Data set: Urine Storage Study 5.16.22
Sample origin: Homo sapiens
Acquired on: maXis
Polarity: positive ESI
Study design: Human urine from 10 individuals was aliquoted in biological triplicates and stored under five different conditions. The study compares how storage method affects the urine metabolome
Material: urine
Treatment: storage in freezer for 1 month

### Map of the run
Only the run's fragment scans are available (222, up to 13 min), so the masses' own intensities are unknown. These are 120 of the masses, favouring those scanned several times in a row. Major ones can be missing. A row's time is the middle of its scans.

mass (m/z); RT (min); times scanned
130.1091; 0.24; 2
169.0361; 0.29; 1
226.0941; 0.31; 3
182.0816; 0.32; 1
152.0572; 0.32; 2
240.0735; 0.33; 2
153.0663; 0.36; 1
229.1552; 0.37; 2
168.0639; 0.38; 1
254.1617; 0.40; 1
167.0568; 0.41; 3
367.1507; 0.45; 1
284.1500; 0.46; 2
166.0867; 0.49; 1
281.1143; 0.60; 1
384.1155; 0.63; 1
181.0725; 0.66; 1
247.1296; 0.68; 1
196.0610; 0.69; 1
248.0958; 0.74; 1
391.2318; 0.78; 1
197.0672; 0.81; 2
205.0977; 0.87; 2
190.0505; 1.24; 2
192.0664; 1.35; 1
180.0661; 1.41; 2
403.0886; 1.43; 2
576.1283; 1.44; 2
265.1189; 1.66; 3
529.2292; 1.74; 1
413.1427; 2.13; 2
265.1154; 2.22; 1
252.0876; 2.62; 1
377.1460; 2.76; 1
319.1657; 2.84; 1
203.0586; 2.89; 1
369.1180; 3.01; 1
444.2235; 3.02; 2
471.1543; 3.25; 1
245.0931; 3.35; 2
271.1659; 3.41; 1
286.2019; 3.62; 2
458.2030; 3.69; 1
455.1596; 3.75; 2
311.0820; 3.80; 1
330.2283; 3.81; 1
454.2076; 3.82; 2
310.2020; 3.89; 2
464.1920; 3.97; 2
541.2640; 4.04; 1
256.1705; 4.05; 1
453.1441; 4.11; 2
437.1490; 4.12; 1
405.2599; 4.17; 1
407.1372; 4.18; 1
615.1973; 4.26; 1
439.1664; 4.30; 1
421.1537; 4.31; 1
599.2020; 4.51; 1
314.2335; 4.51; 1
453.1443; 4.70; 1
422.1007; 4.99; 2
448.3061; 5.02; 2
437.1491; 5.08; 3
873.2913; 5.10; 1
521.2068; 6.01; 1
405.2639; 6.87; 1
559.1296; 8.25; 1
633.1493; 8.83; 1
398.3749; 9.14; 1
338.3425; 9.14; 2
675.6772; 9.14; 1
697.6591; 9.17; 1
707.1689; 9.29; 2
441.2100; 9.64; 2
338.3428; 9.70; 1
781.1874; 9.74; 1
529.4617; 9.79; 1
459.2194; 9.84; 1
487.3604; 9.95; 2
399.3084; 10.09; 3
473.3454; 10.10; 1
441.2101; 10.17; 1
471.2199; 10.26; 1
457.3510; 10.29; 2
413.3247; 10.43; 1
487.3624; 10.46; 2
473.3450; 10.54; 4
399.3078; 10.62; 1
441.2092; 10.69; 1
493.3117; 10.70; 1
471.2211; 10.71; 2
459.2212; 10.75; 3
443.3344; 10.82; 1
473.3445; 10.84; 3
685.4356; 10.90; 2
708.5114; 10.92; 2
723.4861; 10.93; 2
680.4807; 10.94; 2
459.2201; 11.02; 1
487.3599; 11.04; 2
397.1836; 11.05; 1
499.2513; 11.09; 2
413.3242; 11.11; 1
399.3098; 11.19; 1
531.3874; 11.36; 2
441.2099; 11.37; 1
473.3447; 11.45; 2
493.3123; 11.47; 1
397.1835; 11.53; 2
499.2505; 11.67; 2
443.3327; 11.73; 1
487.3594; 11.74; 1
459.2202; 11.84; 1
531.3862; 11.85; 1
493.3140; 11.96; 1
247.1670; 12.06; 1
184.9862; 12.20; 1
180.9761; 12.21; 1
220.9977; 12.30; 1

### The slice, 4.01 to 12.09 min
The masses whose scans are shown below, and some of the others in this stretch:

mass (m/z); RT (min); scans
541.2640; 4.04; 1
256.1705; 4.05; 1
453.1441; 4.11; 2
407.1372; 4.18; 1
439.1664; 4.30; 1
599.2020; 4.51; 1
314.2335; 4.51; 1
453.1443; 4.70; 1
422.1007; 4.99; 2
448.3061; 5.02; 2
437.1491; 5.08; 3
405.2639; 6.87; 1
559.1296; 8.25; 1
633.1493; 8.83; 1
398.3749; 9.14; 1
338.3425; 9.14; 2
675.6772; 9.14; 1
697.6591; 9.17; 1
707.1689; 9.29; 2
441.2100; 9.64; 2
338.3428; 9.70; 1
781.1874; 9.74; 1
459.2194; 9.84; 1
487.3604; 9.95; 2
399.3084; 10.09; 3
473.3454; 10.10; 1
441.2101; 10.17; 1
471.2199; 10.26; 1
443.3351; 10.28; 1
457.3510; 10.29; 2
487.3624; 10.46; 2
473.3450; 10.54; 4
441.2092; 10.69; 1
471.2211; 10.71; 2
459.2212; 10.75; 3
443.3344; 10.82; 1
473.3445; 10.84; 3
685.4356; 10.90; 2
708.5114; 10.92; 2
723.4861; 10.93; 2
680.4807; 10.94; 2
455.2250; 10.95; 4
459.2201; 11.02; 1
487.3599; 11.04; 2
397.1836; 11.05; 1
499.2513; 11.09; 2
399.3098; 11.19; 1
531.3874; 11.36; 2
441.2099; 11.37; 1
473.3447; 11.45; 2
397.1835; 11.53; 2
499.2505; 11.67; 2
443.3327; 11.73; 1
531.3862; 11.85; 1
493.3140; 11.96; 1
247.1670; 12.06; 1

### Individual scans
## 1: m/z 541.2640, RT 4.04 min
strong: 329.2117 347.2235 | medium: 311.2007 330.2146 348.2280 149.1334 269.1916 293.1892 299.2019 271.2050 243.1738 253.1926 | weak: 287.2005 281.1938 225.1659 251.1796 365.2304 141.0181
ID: [M+H]+ of C27H40O11; a weak lead is CC12CCC(OC3OC(C(=O)O)C(O)C(O)C3O)CC1CCC1C2C(=O)CC2(C)C1CCC2(O)C(=O)CO or something close to it.
Chance of each structure for C27H40O11 [M+H]+: CC12CCC(OC3OC(C(=O)O)C(O)C(O)C3O)CC1CCC1C2C(=O)CC2(C)C1CCC2(O)C(=O)CO 0.33; CC12CCC(O)CC1CCC1C2C(=O)CC2(C)C1CCC2(O)C(=O)COC1OC(C(=O)O)C(O)C(O)C1O 0.23; other 0.44
Peak assignments: 141.0181: C6H5O4+; 149.1334: C11H17+; 251.1796: C19H23+; 269.1916: C19H25O+; 287.2005: C19H27O2+; 299.2019: C20H27O2+; 311.2007: C21H27O2+; 329.2117: C21H29O3+; 347.2235: C21H31O4+ (C6H10O7 lost)

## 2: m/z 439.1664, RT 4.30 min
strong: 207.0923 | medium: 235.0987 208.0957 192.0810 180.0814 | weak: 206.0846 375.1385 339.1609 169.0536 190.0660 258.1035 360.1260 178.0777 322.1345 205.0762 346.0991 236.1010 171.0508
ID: [M+H]+ of C22H23ClN6O2; a weak lead is CC(O)CCc1nc(Cl)c(CO)n1Cc1ccc(-c2ccccc2-c2nn[nH]n2)cc1 or something close to it.
Chance of each structure for C22H23ClN6O2 [M+H]+: CC(O)CCc1nc(Cl)c(CO)n1Cc1ccc(-c2ccccc2-c2nn[nH]n2)cc1 0.41; CCCC(O)c1nc(Cl)c(CO)n1Cc1ccc(-c2ccccc2-c2nn[nH]n2)cc1 0.06; other 0.53
Peak assignments: 169.0536: C8H10ClN2+; 180.0814: C13H10N+; 190.0660: C14H8N+; 192.0810: C14H10N+; 207.0923: C14H11N2+; 235.0987: C14H11N4+; 258.1035: C17H12N3+ (C5H12ClN3O2 lost); 339.1609: C22H19N4+

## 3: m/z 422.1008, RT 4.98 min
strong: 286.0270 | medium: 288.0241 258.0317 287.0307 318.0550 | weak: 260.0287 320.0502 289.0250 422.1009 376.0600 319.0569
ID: [M+H]+ of C20H20ClNO7, probably O-Des[2-aminoethyl]-O-carboxymethyl dehydroamlodipine, CCOC(=O)c1c(COCC(=O)O)nc(C)c(C(=O)OC)c1-c1ccccc1Cl.
Chance of each structure for C20H20ClNO7 [M+H]+: O-Des[2-aminoethyl]-O-carboxymethyl dehydroamlodipine, CCOC(=O)c1c(COCC(=O)O)nc(C)c(C(=O)OC)c1-c1ccccc1Cl 0.88; other 0.12
Peak assignments: 258.0317: C14H9ClNO2+ (C6H12O5 lost); 286.0270: C15H9ClNO3+ (C5H12O4 lost); 318.0550: C16H13ClNO4+ (C4H8O3 lost); 422.1009: precursor

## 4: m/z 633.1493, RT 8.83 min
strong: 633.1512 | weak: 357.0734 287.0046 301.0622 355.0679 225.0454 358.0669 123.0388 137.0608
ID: Reads as siloxane background ion. This scan alone may not settle the call.

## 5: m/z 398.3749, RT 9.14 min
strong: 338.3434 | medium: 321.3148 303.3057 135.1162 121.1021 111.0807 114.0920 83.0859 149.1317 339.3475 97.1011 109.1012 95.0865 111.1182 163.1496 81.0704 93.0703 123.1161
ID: Fragments with one fitting formula: 121.1021 C9H13+, 114.0920 C6H12NO+, 111.0807 C7H11O+, 109.1012 C8H13+, 97.1011 C7H13+, 95.0865 C7H11+, 93.0703 C7H9+, 83.0859 C6H11+, 81.0704 C6H9+. Ranked ion formulas (unconfirmed): C23H48N3O2+ 0.28.

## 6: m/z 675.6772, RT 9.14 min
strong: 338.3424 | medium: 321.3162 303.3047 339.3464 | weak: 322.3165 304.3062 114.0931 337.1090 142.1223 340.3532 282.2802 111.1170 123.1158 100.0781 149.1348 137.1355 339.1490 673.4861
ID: Composition C44H87N2O2+; not identified further. This scan alone may not settle the call.
Peak assignments: 111.1170: C8H15+; 142.1223: C8H16NO+; 282.2802: C18H36NO+; 303.3047: C22H39+; 321.3162: C22H41O+; 338.3424: C22H44NO+

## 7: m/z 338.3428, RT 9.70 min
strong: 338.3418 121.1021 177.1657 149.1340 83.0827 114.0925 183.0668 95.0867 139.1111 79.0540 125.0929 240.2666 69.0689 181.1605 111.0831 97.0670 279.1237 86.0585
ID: A weak lead: FA 22:1 amide, C22H43NO, [M+H]+.

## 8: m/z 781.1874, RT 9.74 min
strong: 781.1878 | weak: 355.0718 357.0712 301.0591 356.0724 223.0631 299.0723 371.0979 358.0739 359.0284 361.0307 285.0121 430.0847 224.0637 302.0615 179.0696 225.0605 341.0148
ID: Reads as siloxane background ion. This scan alone may not settle the call.

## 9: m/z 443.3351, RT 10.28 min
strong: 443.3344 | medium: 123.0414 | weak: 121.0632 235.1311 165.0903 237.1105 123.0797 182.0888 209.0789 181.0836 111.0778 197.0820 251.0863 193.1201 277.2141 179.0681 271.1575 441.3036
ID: Ranked ion formulas (unconfirmed): C23H48NaO6+ 0.08.

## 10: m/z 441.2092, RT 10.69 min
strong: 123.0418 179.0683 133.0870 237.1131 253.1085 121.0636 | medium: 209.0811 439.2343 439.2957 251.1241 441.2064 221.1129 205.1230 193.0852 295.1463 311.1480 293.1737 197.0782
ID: Fragments with one fitting formula: 133.0870 C6H13O3+. Possible markers: 133.0870 (polyethylene glycol unit).

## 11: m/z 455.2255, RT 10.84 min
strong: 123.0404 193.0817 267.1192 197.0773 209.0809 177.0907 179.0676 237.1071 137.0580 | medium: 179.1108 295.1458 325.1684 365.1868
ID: Best ion formula, uncertain: C23H31N6O2S+. This scan alone may not settle the call.

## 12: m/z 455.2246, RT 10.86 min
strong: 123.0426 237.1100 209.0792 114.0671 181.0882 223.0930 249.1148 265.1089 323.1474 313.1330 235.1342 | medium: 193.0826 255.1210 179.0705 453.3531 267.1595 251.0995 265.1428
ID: Best ion formula, uncertain: C23H31N6O2S+. This scan alone may not settle the call.
Peak assignments: 114.0671: C4H8N3O+; 209.0792: C7H9N6O2+; 235.1342: C7H19N6OS+; 237.1100: C9H13N6O2+; 249.1148: C15H13N4+; 255.1210: C17H19S+; 265.1089: C15H13N4O+ (C8H18N2OS lost); 267.1595: C8H23N6O2S+ (C15H8 lost)

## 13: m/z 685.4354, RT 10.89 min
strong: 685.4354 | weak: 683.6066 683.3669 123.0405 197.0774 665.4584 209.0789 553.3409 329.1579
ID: Best ion formula, uncertain: C42H63NaO4P+. Another ion of the same compound would help confirm this.

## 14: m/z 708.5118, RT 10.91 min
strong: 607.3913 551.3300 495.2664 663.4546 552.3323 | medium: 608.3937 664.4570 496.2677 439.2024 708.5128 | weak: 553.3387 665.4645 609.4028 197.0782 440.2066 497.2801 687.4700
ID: Neutral losses: C2H7N to 663.4546. Ranked ion formulas (unconfirmed): C46H66N3O3+ 0.13.

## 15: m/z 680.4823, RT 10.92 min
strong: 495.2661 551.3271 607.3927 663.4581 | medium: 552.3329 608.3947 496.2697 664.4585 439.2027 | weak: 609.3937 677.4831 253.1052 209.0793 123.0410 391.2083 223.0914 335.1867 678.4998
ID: [M+NH4]+ of C42H63O4P, probably Tris(2,4-di-tert-butylphenyl)phosphate, CC(C)(C)c1ccc(OP(=O)(Oc2ccc(C(C)(C)C)cc2C(C)(C)C)Oc2ccc(C(C)(C)C)cc2C(C)(C)C)c(C(C)(C)C)c1.
Chance of each structure for C42H63O4P [M+NH4]+: Tris(2,4-di-tert-butylphenyl)phosphate, CC(C)(C)c1ccc(OP(=O)(Oc2ccc(C(C)(C)C)cc2C(C)(C)C)Oc2ccc(C(C)(C)C)cc2C(C)(C)C)c(C(C)(C)C)c1 0.80; other 0.20
Peak assignments: 439.2027: C26H32O4P+; 495.2661: C30H40O4P+ (C12H27N lost); 607.3927: C38H56O4P+ (C4H11N lost); 663.4581: C42H64O4P+ (NH3 lost)

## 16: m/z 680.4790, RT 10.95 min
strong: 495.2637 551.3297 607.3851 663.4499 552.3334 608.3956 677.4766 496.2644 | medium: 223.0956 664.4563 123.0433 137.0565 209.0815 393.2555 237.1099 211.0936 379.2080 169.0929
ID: Best ion formula, uncertain: C42H67NO4P+. This scan alone may not settle the call.

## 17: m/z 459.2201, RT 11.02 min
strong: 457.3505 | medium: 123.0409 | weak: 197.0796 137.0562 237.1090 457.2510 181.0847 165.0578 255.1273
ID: Likely magnesium adduct ion: MgC16H38N3O8Cl+. This scan alone may not settle the call.

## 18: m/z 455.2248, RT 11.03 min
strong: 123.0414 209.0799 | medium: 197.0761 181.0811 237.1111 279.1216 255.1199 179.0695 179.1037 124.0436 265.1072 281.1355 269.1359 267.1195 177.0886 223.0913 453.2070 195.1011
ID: Best ion formula, uncertain: C23H31N6O2S+. This scan alone may not settle the call.
Peak assignments: 177.0886: C7H9N6+; 179.0695: C8H9N3O2+•; 179.1037: C7H11N6+; 195.1011: C9H13N3O2+•; 223.0913: C11H15N2OS+; 237.1111: C9H13N6O2+; 255.1199: C17H19S+; 269.1359: C18H21S+ (C5H10N6O2 lost); 279.1216: C19H19S+ (C4H12N6O2 lost); 281.1355: C19H21S+ (C4H10N6O2 lost)

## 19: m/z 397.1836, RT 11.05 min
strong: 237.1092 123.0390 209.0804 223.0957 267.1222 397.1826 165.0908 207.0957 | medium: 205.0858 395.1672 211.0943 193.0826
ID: Best ion formula, uncertain: C18H30NaO8+. This scan alone may not settle the call.

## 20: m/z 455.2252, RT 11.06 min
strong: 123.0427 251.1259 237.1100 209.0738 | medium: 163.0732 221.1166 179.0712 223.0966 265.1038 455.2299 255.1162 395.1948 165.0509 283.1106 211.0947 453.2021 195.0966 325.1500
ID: Best ion formula, uncertain: C23H31N6O2S+. This scan alone may not settle the call.
Peak assignments: 163.0732: C6H7N6+; 195.0966: C10H15N2S+; 209.0738: C8H11N5S+•; 211.0947: C7H11N6O2+; 221.1166: C11H15N3O2+•; 237.1100: C9H13N6O2+; 251.1259: C10H15N6O2+; 255.1162: C12H19N2O2S+; 283.1106: C11H17N5O2S+•; 325.1500: C18H21N4S+ (C5H10N2O2 lost)

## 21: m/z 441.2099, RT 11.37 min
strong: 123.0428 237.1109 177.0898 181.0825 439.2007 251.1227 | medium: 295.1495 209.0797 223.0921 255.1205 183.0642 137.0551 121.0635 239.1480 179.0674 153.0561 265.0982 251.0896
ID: Likely formula C20H34O9 ([M+Na]+, ion C20H34NaO9+). This scan alone may not settle the call.
Peak assignments: 121.0635: C6H10NaO+; 123.0428: C5H8NaO2+; 177.0898: C9H14NaO2+; 179.0674: C8H12NaO3+; 183.0642: C7H12NaO4+; 209.0797: C9H14NaO4+; 237.1109: C11H18NaO4+; 251.0896: C11H16NaO5+ (C9H18O4 lost); 255.1205: C11H20NaO5+ (C9H14O4 lost)

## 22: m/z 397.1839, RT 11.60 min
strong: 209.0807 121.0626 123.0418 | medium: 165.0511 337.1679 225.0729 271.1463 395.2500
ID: Likely formula C18H30O8 ([M+Na]+, ion C18H30NaO8+). This scan alone may not settle the call.
Peak assignments: 121.0626: C6H10NaO+; 123.0418: C5H8NaO2+; 209.0807: C11H13O4+

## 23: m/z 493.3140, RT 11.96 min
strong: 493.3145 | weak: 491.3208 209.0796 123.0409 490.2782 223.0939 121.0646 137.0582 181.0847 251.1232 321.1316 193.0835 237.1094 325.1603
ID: Best ion formula, uncertain: C26H46NaO7+. This scan alone may not settle the call.
Peak assignments: 121.0646: C8H9O+; 137.0582: C6H10NaO2+; 181.0847: C8H14NaO3+; 193.0835: C9H14NaO3+; 209.0796: C9H14NaO4+; 223.0939: C10H16NaO4+; 321.1316: C15H22NaO6+ (C11H24O lost); 493.3145: precursor

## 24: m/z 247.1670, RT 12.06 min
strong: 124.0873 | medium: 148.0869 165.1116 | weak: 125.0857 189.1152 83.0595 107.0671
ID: Best ion formula, uncertain: C12H19N6+.
Peak assignments: 124.0873: C6H10N3+ (C6H9N3 lost); 148.0869: C8H10N3+ (C4H9N3 lost)

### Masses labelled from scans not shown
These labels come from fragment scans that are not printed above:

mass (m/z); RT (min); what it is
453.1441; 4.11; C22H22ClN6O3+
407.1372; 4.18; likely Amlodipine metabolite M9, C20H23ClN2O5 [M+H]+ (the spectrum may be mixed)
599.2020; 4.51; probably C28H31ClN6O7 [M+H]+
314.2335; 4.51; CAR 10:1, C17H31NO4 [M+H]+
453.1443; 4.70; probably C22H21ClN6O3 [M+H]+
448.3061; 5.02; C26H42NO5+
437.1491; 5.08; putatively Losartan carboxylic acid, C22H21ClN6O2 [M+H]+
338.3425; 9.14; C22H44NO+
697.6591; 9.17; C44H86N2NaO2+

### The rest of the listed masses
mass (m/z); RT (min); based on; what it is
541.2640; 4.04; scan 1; tentatively CC12CCC(OC3OC(C(=O)O)C(O)C(O)C3O)CC1CCC1C2C(=O)CC2(C)C1CCC2(O)C(=O)CO or an isomer, C27H40O11 [M+H]+
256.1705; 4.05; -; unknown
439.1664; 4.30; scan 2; tentatively CC(O)CCc1nc(Cl)c(CO)n1Cc1ccc(-c2ccccc2-c2nn[nH]n2)cc1 or an isomer, C22H23ClN6O2 [M+H]+
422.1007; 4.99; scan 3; likely O-Des[2-aminoethyl]-O-carboxymethyl dehydroamlodipine, C20H20ClNO7 [M+H]+
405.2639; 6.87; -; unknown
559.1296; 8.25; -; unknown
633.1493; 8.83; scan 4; probably a siloxane background ion
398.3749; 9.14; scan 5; unknown
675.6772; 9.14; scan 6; probably C44H87N2O2+
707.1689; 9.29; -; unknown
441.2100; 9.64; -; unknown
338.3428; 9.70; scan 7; tentatively FA 22:1 amide, C22H43NO [M+H]+, usually a lab contaminant
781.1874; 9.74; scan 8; probably a siloxane background ion
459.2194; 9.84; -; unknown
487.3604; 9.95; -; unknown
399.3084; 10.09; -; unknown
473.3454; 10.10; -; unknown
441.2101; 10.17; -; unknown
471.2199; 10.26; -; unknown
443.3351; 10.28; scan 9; unknown
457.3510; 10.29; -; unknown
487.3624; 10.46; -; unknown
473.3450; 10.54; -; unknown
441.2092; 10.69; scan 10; unknown
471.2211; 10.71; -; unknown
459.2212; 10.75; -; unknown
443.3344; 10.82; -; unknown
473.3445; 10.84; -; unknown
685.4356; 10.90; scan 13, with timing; probably [M+Na]+ of the molecule that gives 680.4807 (likely Tris(2,4-di-tert-butylphenyl)phosphate), usually a lab contaminant
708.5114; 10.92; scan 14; unknown
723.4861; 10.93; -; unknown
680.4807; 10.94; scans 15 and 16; likely Tris(2,4-di-tert-butylphenyl)phosphate, C42H63O4P [M+NH4]+, usually a lab contaminant
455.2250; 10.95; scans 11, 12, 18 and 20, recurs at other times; tentatively C23H31N6O2S+ (perhaps background, or a peak's tail)
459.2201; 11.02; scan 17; probably a magnesium adduct ion
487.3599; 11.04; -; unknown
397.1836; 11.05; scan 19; tentatively C18H30NaO8+
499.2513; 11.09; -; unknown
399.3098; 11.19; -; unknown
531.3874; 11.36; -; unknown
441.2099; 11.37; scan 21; probably C20H34O9 [M+Na]+
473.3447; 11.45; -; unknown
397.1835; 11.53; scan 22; probably C18H30O8 [M+Na]+
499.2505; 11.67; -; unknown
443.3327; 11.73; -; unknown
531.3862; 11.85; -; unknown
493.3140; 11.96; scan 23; tentatively C26H46NaO7+
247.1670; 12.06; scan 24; tentatively C12H19N6+

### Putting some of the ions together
- At 10.94 min, 2 masses probably come from one molecule, likely Tris(2,4-di-tert-butylphenyl)phosphate (C42H63O4P), usually a lab contaminant: 680.4807 [M+NH4]+ and 685.4356 [M+Na]+.